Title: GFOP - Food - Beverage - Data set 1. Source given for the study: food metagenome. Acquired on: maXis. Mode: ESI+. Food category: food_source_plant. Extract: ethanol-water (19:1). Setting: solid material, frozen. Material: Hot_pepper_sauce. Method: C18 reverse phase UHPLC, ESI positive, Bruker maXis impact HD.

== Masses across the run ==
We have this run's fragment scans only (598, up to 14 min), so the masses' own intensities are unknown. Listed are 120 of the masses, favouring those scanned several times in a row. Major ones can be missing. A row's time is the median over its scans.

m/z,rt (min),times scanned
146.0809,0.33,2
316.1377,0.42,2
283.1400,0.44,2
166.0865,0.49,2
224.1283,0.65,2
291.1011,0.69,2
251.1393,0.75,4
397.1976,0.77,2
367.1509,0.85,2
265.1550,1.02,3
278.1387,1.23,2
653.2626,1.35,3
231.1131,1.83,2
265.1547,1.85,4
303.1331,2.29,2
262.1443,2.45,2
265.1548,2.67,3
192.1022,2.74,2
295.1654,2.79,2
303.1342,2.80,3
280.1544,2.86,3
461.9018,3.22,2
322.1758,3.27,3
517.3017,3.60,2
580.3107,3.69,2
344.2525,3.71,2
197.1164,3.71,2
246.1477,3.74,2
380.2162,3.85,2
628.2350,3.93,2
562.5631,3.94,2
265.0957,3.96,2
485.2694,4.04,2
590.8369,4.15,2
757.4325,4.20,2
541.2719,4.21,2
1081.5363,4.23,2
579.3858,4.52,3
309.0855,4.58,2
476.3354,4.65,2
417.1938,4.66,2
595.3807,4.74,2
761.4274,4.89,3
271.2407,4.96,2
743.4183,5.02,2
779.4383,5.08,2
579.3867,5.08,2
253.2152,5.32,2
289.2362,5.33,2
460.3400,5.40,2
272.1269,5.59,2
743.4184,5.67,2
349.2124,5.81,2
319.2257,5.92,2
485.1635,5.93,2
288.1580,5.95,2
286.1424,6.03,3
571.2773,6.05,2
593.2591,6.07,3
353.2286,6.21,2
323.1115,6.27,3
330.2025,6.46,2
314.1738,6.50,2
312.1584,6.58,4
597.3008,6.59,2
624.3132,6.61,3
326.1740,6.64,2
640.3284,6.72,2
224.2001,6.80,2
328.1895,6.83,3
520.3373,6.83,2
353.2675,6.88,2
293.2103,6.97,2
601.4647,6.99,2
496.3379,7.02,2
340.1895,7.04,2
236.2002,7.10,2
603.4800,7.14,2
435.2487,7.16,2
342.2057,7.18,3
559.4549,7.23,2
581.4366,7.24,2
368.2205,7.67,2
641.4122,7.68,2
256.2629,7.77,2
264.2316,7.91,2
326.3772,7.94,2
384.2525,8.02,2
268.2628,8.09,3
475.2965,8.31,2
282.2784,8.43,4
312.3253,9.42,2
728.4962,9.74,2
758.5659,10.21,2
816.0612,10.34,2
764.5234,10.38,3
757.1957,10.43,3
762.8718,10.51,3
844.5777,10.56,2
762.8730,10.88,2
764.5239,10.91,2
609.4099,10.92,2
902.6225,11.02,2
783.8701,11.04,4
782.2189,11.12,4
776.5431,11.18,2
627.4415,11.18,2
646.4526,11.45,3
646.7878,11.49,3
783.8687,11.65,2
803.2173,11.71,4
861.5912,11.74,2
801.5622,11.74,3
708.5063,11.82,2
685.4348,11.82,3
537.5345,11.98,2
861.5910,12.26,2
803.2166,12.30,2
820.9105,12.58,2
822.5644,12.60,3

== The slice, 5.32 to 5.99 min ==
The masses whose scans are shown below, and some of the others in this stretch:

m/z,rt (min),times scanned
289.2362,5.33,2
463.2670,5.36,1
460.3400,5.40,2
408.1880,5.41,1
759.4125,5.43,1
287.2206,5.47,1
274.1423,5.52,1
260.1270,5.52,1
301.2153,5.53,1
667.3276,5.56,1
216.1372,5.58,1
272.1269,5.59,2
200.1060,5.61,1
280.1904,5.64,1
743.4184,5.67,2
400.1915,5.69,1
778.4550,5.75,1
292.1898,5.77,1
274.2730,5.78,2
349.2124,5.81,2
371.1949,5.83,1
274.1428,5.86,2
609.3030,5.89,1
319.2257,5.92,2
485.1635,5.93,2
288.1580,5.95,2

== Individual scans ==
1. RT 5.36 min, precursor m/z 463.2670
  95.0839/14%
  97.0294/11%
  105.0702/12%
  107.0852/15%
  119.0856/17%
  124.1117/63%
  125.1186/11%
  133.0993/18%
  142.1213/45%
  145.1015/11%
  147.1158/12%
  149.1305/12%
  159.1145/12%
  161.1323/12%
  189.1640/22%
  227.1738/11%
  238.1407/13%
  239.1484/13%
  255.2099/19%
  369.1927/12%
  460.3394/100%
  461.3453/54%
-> By mass alone: 161.1323 C12H17+, 147.1158 C11H15+, 145.1015 C11H13+, 124.1117 C8H14N+, 119.0856 C9H11+, 107.0852 C8H11+, 105.0702 C8H9+. No formula scored well. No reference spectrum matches.

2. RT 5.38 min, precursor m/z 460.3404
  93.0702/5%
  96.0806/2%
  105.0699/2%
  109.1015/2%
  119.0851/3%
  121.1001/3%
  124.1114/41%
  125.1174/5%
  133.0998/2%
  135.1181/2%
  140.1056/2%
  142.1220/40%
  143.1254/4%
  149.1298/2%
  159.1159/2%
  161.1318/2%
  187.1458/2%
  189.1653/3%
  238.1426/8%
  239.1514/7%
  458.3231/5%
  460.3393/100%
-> Best ion formula, uncertain: C28H46NO4+.
Assigned peaks: 93.0702 = C7H9+; 96.0806 = C6H10N+; 105.0699 = C8H9+; 109.1015 = C8H13+; 119.0851 = C9H11+; 121.1001 = C9H13+; 124.1114 = C8H14N+; 133.0998 = C10H13+; 142.1220 = C8H16NO+; 159.1159 = C12H15+; 161.1318 = C12H17+; 238.1426 = C13H20NO3+; 239.1514 = C13H21NO3+•; 460.3393 = precursor

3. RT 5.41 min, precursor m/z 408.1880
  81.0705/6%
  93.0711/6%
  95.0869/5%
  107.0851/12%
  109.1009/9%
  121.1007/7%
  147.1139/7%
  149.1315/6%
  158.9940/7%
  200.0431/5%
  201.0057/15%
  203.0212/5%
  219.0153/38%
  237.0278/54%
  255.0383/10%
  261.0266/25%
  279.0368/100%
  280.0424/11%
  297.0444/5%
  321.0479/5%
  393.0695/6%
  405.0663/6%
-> By mass alone: 149.1315 C11H17+, 121.1007 C9H13+, 109.1009 C8H13+, 107.0851 C8H11+, 81.0705 C6H9+. No formula scored well. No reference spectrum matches.

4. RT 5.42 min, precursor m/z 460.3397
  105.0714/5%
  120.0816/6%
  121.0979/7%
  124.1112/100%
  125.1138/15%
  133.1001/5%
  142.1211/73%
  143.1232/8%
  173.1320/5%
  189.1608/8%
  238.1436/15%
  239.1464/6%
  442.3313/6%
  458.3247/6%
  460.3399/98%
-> By mass alone: 173.1320 C13H17+, 133.1001 C10H13+, 124.1112 C8H14N+. No formula scored well. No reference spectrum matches.

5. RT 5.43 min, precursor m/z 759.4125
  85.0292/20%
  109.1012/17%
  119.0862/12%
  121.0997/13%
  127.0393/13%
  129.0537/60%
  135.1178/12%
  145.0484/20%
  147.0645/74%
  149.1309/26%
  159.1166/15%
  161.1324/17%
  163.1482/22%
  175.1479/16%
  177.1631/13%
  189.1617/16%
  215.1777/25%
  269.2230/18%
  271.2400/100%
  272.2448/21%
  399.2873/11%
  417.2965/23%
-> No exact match. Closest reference: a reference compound, CC1OC(OC2C(CO)OC(OC3CCC4(C)C5CCC(C)(C(CO)OC6OC(CO)C(O)C(O)C6O)CC5=CCC4C3(C)C)C(O)C2O)C(O)C(O)C1O ([M+H]+ 793.4216), shifted by -34.0055 (-H2O2). Formula C38H62O15, [M+H]+. Treat the relationship as a lead only.
Assigned peaks: 109.1012 = C8H13+; 119.0862 = C9H11+; 127.0393 = C6H7O3+; 129.0537 = C6H9O3+; 145.0484 = C6H9O4+; 147.0645 = C6H11O4+; 159.1166 = C12H15+; 161.1324 = C12H17+; 163.1482 = C12H19+; 175.1479 = C13H19+; 271.2400 = C20H31+

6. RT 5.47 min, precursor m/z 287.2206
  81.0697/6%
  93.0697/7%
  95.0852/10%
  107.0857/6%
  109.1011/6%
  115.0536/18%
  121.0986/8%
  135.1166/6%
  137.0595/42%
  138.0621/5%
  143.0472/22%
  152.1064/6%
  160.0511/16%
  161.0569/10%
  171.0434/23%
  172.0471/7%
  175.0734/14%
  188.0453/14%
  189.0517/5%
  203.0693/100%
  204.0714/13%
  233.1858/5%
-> Composition C16H31O4+; not identified further. Much of the strong signal is not assigned to this ion.

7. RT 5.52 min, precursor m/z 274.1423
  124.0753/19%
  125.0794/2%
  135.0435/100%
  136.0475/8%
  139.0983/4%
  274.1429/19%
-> [M+H]+ of C16H19NO3, probably Piperamide-C5:1, O=C(C=CCCc1ccc2c(c1)OCO2)N1CCCC1. Likely class: Benzodioxoles.
Assigned peaks: 124.0753 = C7H10NO+; 135.0435 = C8H7O2+ methylenedioxybenzyl or methoxybenzoyl; 274.1429 = precursor
Structure candidates for C16H19NO3 [M+H]+, most likely first: Piperamide-C5:1, O=C(C=CCCc1ccc2c(c1)OCO2)N1CCCC1: 0.71; other: 0.29

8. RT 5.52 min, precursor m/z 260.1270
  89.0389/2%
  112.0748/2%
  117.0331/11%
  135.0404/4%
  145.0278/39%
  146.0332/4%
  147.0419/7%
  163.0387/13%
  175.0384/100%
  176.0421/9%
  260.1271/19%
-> Putatively Ilepcimide (C15H17NO3, [M+H]+): O=C(C=Cc1ccc2c(c1)OCO2)N1CCCCC1.
Assigned peaks: 89.0389 = C7H5+; 112.0748 = C6H10NO+; 117.0331 = C8H5O+; 145.0278 = C9H5O2+; 163.0387 = C9H7O3+ caffeoyl acylium; 175.0384 = C10H7O3+ (C5H11N lost); 260.1271 = precursor

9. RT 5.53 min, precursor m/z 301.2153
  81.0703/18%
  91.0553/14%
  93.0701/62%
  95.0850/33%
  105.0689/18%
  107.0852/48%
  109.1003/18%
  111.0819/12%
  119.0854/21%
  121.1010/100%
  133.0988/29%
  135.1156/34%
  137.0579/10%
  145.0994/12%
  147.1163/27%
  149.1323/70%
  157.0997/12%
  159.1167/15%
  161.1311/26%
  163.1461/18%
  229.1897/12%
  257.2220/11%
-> Composition C20H29O2+; not identified further.
Assigned peaks: 81.0703 = C6H9+; 93.0701 = C7H9+; 95.0850 = C7H11+; 105.0689 = C8H9+; 107.0852 = C8H11+; 109.1003 = C8H13+; 119.0854 = C9H11+; 121.1010 = C9H13+; 135.1156 = C10H15+; 147.1163 = C11H15+; 149.1323 = C11H17+; 159.1167 = C12H15+; 161.1311 = C12H17+

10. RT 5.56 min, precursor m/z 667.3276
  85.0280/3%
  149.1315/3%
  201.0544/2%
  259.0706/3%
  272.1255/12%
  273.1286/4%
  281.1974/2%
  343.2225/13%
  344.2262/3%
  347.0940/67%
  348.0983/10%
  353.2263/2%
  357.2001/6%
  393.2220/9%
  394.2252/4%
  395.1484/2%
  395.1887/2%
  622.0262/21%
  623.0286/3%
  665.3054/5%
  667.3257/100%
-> Best ion formula, uncertain: C32H52NaO13+.
Assigned peaks: 149.1315 = C11H17+; 272.1255 = C13H20O6+•; 343.2225 = C20H32NaO3+; 347.0940 = C12H20NaO10+; 393.2220 = C20H34NaO6+; 667.3257 = precursor

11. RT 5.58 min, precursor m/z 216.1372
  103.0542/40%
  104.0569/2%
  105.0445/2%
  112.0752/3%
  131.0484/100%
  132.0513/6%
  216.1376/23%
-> Composition C14H18NO+; not identified further. Likely class: Cinnamic acids and derivatives.
Assigned peaks: 103.0542 = C8H7+; 131.0484 = C9H7O+ (C5H11N lost); 216.1376 = precursor

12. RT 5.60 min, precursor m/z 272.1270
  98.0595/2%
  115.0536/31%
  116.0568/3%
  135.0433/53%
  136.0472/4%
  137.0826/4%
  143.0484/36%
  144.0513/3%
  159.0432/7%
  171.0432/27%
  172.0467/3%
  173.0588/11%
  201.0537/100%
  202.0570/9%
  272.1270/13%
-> Level 2: Piperyline | C16H17NO3 | [M+H]+ | O=C(C=CC=Cc1ccc2c(c1)OCO2)N1CCCC1 A positional isomer or stereoisomer could give the same spectrum. Class: Organoheterocyclic compounds > Benzodioxoles.
Assigned peaks: 98.0595 = C5H8NO+; 115.0536 = C9H7+; 135.0433 = C8H7O2+; 143.0484 = C10H7O+; 159.0432 = C10H7O2+; 171.0432 = C11H7O2+; 173.0588 = C11H9O2+ (C5H9NO lost); 201.0537 = C12H9O3+ (C4H9N lost); 272.1270 = precursor

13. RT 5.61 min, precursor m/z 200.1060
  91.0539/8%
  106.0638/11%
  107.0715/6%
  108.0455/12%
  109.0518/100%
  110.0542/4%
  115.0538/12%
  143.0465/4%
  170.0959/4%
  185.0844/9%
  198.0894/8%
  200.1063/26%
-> Likely formula C13H13NO ([M+H]+, ion C13H14NO+). This scan alone may not settle the call.
Assigned peaks: 91.0539 = C7H7+; 109.0518 = C6H7NO+•; 115.0538 = C9H7+ (C4H7NO lost); 200.1063 = precursor

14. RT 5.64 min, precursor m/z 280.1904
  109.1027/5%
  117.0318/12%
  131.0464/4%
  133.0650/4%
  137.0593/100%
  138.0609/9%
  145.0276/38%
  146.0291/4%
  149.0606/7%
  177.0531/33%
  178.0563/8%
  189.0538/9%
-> Formula candidates: C16H26NO3+, score 0.58. Top candidate: [M+H]+ of C16H25NO3. If C16H26NO3+: fragment formulas: 145.0276 C9H5O2+, 137.0593 C8H9O2+, 133.0650 C9H9O+. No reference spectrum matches.

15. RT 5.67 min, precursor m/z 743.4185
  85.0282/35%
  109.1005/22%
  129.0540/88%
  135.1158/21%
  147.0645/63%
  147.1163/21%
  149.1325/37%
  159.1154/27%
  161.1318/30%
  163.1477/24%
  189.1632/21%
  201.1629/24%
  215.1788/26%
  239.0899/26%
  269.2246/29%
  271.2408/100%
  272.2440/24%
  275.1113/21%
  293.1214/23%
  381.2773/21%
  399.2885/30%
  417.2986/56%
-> Likely formula C38H62O14 ([M+H]+, ion C38H63O14+).
Assigned peaks: 85.0282 = C4H5O2+; 109.1005 = C8H13+; 129.0540 = C6H9O3+; 135.1158 = C10H15+; 147.0645 = C6H11O4+; 147.1163 = C11H15+; 149.1325 = C11H17+; 159.1154 = C12H15+; 161.1318 = C12H17+; 163.1477 = C12H19+; 189.1632 = C14H21+; 201.1629 = C15H21+; 215.1788 = C16H23+; 239.0899 = C12H15O5+; 269.2246 = C20H29+; 271.2408 = C20H31+; 275.1113 = C12H19O7+; 293.1214 = C12H21O8+; 381.2773 = C26H37O2+; 399.2885 = C26H39O3+; 417.2986 = C26H41O4+

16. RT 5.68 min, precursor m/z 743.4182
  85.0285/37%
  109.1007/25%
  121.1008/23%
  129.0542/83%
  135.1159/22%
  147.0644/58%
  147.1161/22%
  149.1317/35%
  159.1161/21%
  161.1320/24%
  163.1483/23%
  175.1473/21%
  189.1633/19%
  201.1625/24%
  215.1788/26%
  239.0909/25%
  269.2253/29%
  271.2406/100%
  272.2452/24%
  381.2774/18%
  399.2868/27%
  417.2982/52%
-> Likely formula C38H62O14 ([M+H]+, ion C38H63O14+). Likely class: Prenol lipids.
Assigned peaks: 85.0285 = C4H5O2+; 109.1007 = C8H13+; 121.1008 = C9H13+; 129.0542 = C6H9O3+; 135.1159 = C10H15+; 147.0644 = C6H11O4+; 147.1161 = C11H15+; 149.1317 = C11H17+; 159.1161 = C12H15+; 161.1320 = C12H17+; 163.1483 = C12H19+; 175.1473 = C13H19+; 189.1633 = C14H21+; 201.1625 = C15H21+; 215.1788 = C16H23+; 239.0909 = C12H15O5+; 269.2253 = C20H29+; 271.2406 = C20H31+; 381.2774 = C26H37O2+; 399.2868 = C26H39O3+; 417.2982 = C26H41O4+

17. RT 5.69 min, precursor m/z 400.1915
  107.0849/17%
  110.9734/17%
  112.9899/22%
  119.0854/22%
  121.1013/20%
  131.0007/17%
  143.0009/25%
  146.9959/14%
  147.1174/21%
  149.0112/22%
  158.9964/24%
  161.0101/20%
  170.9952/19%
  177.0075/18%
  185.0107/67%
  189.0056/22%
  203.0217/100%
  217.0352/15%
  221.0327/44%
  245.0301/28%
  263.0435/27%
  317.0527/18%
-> By mass alone: 121.1013 C9H13+, 119.0854 C9H11+, 107.0849 C8H11+. No formula scored well. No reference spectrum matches.

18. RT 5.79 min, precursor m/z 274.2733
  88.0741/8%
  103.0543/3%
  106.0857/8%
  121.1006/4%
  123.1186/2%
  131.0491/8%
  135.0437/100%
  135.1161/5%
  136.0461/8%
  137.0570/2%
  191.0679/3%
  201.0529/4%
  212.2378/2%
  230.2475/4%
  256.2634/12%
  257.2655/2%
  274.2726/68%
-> Composition C16H36NO2+; not identified further.

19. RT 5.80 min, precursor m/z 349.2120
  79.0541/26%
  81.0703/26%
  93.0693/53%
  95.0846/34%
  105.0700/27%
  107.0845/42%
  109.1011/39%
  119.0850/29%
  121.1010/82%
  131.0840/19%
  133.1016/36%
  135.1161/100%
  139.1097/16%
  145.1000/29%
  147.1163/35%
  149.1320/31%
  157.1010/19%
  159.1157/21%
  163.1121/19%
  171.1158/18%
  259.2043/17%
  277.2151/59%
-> By mass alone: 171.1158 C13H15+, 163.1121 C11H15O+, 159.1157 C12H15+, 157.1010 C12H13+, 149.1320 C11H17+, 147.1163 C11H15+, 145.1000 C11H13+, 135.1161 C10H15+, 133.1016 C10H13+, 121.1010 C9H13+, 119.0850 C9H11+, 109.1011 C8H13+, 107.0845 C8H11+, 105.0700 C8H9+, 95.0846 C7H11+, 93.0693 C7H9+, 81.0703 C6H9+, 79.0541 C6H7+. Formula candidates: C19H29N2O4+, score 0.16. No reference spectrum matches.

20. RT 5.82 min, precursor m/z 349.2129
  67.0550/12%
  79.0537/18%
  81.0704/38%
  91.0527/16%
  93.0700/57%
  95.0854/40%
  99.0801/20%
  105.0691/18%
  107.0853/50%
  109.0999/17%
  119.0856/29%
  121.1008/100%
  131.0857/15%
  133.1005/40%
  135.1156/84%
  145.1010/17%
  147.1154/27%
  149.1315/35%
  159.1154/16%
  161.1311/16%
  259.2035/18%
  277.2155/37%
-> By mass alone: 161.1311 C12H17+, 159.1154 C12H15+, 149.1315 C11H17+, 145.1010 C11H13+, 135.1156 C10H15+, 133.1005 C10H13+, 131.0857 C10H11+, 121.1008 C9H13+, 119.0856 C9H11+, 107.0853 C8H11+, 105.0691 C8H9+, 95.0854 C7H11+, 93.0700 C7H9+, 81.0704 C6H9+, 79.0537 C6H7+. No formula scored well. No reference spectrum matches.

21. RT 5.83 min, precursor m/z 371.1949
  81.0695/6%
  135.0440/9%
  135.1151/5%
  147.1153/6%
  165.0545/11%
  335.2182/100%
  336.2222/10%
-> Losses from the precursor: HCl to 335.2182. By mass alone: 81.0695 C6H9+. No formula scored well. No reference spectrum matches.

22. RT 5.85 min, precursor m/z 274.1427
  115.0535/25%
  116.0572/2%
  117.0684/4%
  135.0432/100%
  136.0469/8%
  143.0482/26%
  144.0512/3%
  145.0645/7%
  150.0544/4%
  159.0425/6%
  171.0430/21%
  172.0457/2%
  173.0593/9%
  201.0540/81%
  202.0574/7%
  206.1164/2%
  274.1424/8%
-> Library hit: Piperlonguminine; C16H19NO3; [M+H]+; CC(C)CNC(=O)C=CC=Cc1ccc2c(c1)OCO2.
Assigned peaks: 115.0535 = C9H7+; 135.0432 = C8H7O2+; 143.0482 = C10H7O+; 145.0645 = C10H9O+; 150.0544 = C8H8NO2+; 171.0430 = C11H7O2+; 173.0593 = C11H9O2+; 201.0540 = C12H9O3+ (C4H11N lost); 206.1164 = C12H16NO2+ (C4H4O lost); 274.1424 = precursor

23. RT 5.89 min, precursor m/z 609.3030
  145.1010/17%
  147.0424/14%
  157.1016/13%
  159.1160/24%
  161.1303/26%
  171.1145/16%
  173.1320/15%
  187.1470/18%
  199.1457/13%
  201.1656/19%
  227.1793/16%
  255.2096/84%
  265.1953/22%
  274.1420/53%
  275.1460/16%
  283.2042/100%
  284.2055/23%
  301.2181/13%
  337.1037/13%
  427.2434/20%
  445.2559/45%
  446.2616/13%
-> By mass alone: 173.1320 C13H17+, 159.1160 C12H15+, 157.1016 C12H13+, 145.1010 C11H13+. No formula scored well. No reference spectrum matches.

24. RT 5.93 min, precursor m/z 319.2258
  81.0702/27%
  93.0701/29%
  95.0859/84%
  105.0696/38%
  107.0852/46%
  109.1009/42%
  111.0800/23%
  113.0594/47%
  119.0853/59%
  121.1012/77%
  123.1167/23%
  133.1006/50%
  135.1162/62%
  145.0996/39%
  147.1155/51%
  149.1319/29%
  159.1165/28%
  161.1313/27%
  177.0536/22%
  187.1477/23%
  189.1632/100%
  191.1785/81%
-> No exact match. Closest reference: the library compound, CC1=CCC(C(C)(C)O)CCC(C)=CCCC(C(=O)O)=CCC1 ([M+H]+ 321.2424), shifted by -2.0157 (-H2). Likely C20H30O3, observed as [M+H]+. The formula is firmer than the structure.
Assigned peaks: 81.0702 = C6H9+; 93.0701 = C7H9+; 95.0859 = C7H11+; 105.0696 = C8H9+; 107.0852 = C8H11+; 109.1009 = C8H13+; 119.0853 = C9H11+; 121.1012 = C9H13+; 123.1167 = C9H15+; 133.1006 = C10H13+; 135.1162 = C10H15+; 147.1155 = C11H15+; 149.1319 = C11H17+; 159.1165 = C12H15+; 161.1313 = C12H17+; 187.1477 = C14H19+; 189.1632 = C14H21+

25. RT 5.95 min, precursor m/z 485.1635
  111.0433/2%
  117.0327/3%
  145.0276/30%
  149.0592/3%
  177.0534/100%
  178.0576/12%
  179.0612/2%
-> Composition C22H29O12+; not identified further.
Assigned peaks: 145.0276 = C9H5O2+; 177.0534 = C10H9O3+

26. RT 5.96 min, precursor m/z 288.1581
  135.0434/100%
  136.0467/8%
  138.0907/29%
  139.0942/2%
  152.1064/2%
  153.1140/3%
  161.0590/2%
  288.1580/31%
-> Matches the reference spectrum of Piperanine. Formula C17H21NO3, ion [M+H]+, structure O=C(C=CCCc1ccc2c(c1)OCO2)N1CCCCC1.
Assigned peaks: 135.0434 = C8H7O2+ methylenedioxybenzyl or methoxybenzoyl; 138.0907 = C8H12NO+; 152.1064 = C9H14NO+; 161.0590 = C10H9O2+; 288.1580 = precursor

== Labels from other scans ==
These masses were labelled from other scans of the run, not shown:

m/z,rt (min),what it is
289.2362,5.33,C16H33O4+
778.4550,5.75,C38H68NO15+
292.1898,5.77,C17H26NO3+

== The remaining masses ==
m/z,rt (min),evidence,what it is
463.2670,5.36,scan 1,no label
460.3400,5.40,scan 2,tentatively C28H46NO4+
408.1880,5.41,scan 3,no label
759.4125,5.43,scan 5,probably C38H62O15 [M+H]+
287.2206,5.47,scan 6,probably C16H31O4+ (the spectrum may be mixed)
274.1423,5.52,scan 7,"likely Piperamide-C5:1, C16H19NO3 [M+H]+"
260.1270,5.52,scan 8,"putatively Ilepcimide, C15H17NO3 [M+H]+"
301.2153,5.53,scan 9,C20H29O2+
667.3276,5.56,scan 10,tentatively C32H52NaO13+
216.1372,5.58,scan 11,C14H18NO+
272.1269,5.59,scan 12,"putatively Piperyline, C16H17NO3 [M+H]+"
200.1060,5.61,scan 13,probably C13H13NO [M+H]+
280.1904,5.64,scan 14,no label
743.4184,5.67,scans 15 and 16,probably C38H62O14 [M+H]+
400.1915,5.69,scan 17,no label
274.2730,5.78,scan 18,probably C16H36NO2+
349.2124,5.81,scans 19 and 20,no label
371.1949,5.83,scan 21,no label
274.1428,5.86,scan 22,"putatively Piperlonguminine, C16H19NO3 [M+H]+"
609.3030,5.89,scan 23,no label
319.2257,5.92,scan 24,probably C20H30O3 [M+H]+
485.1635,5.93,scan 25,C22H29O12+
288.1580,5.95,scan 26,"putatively Piperanine, C17H21NO3 [M+H]+"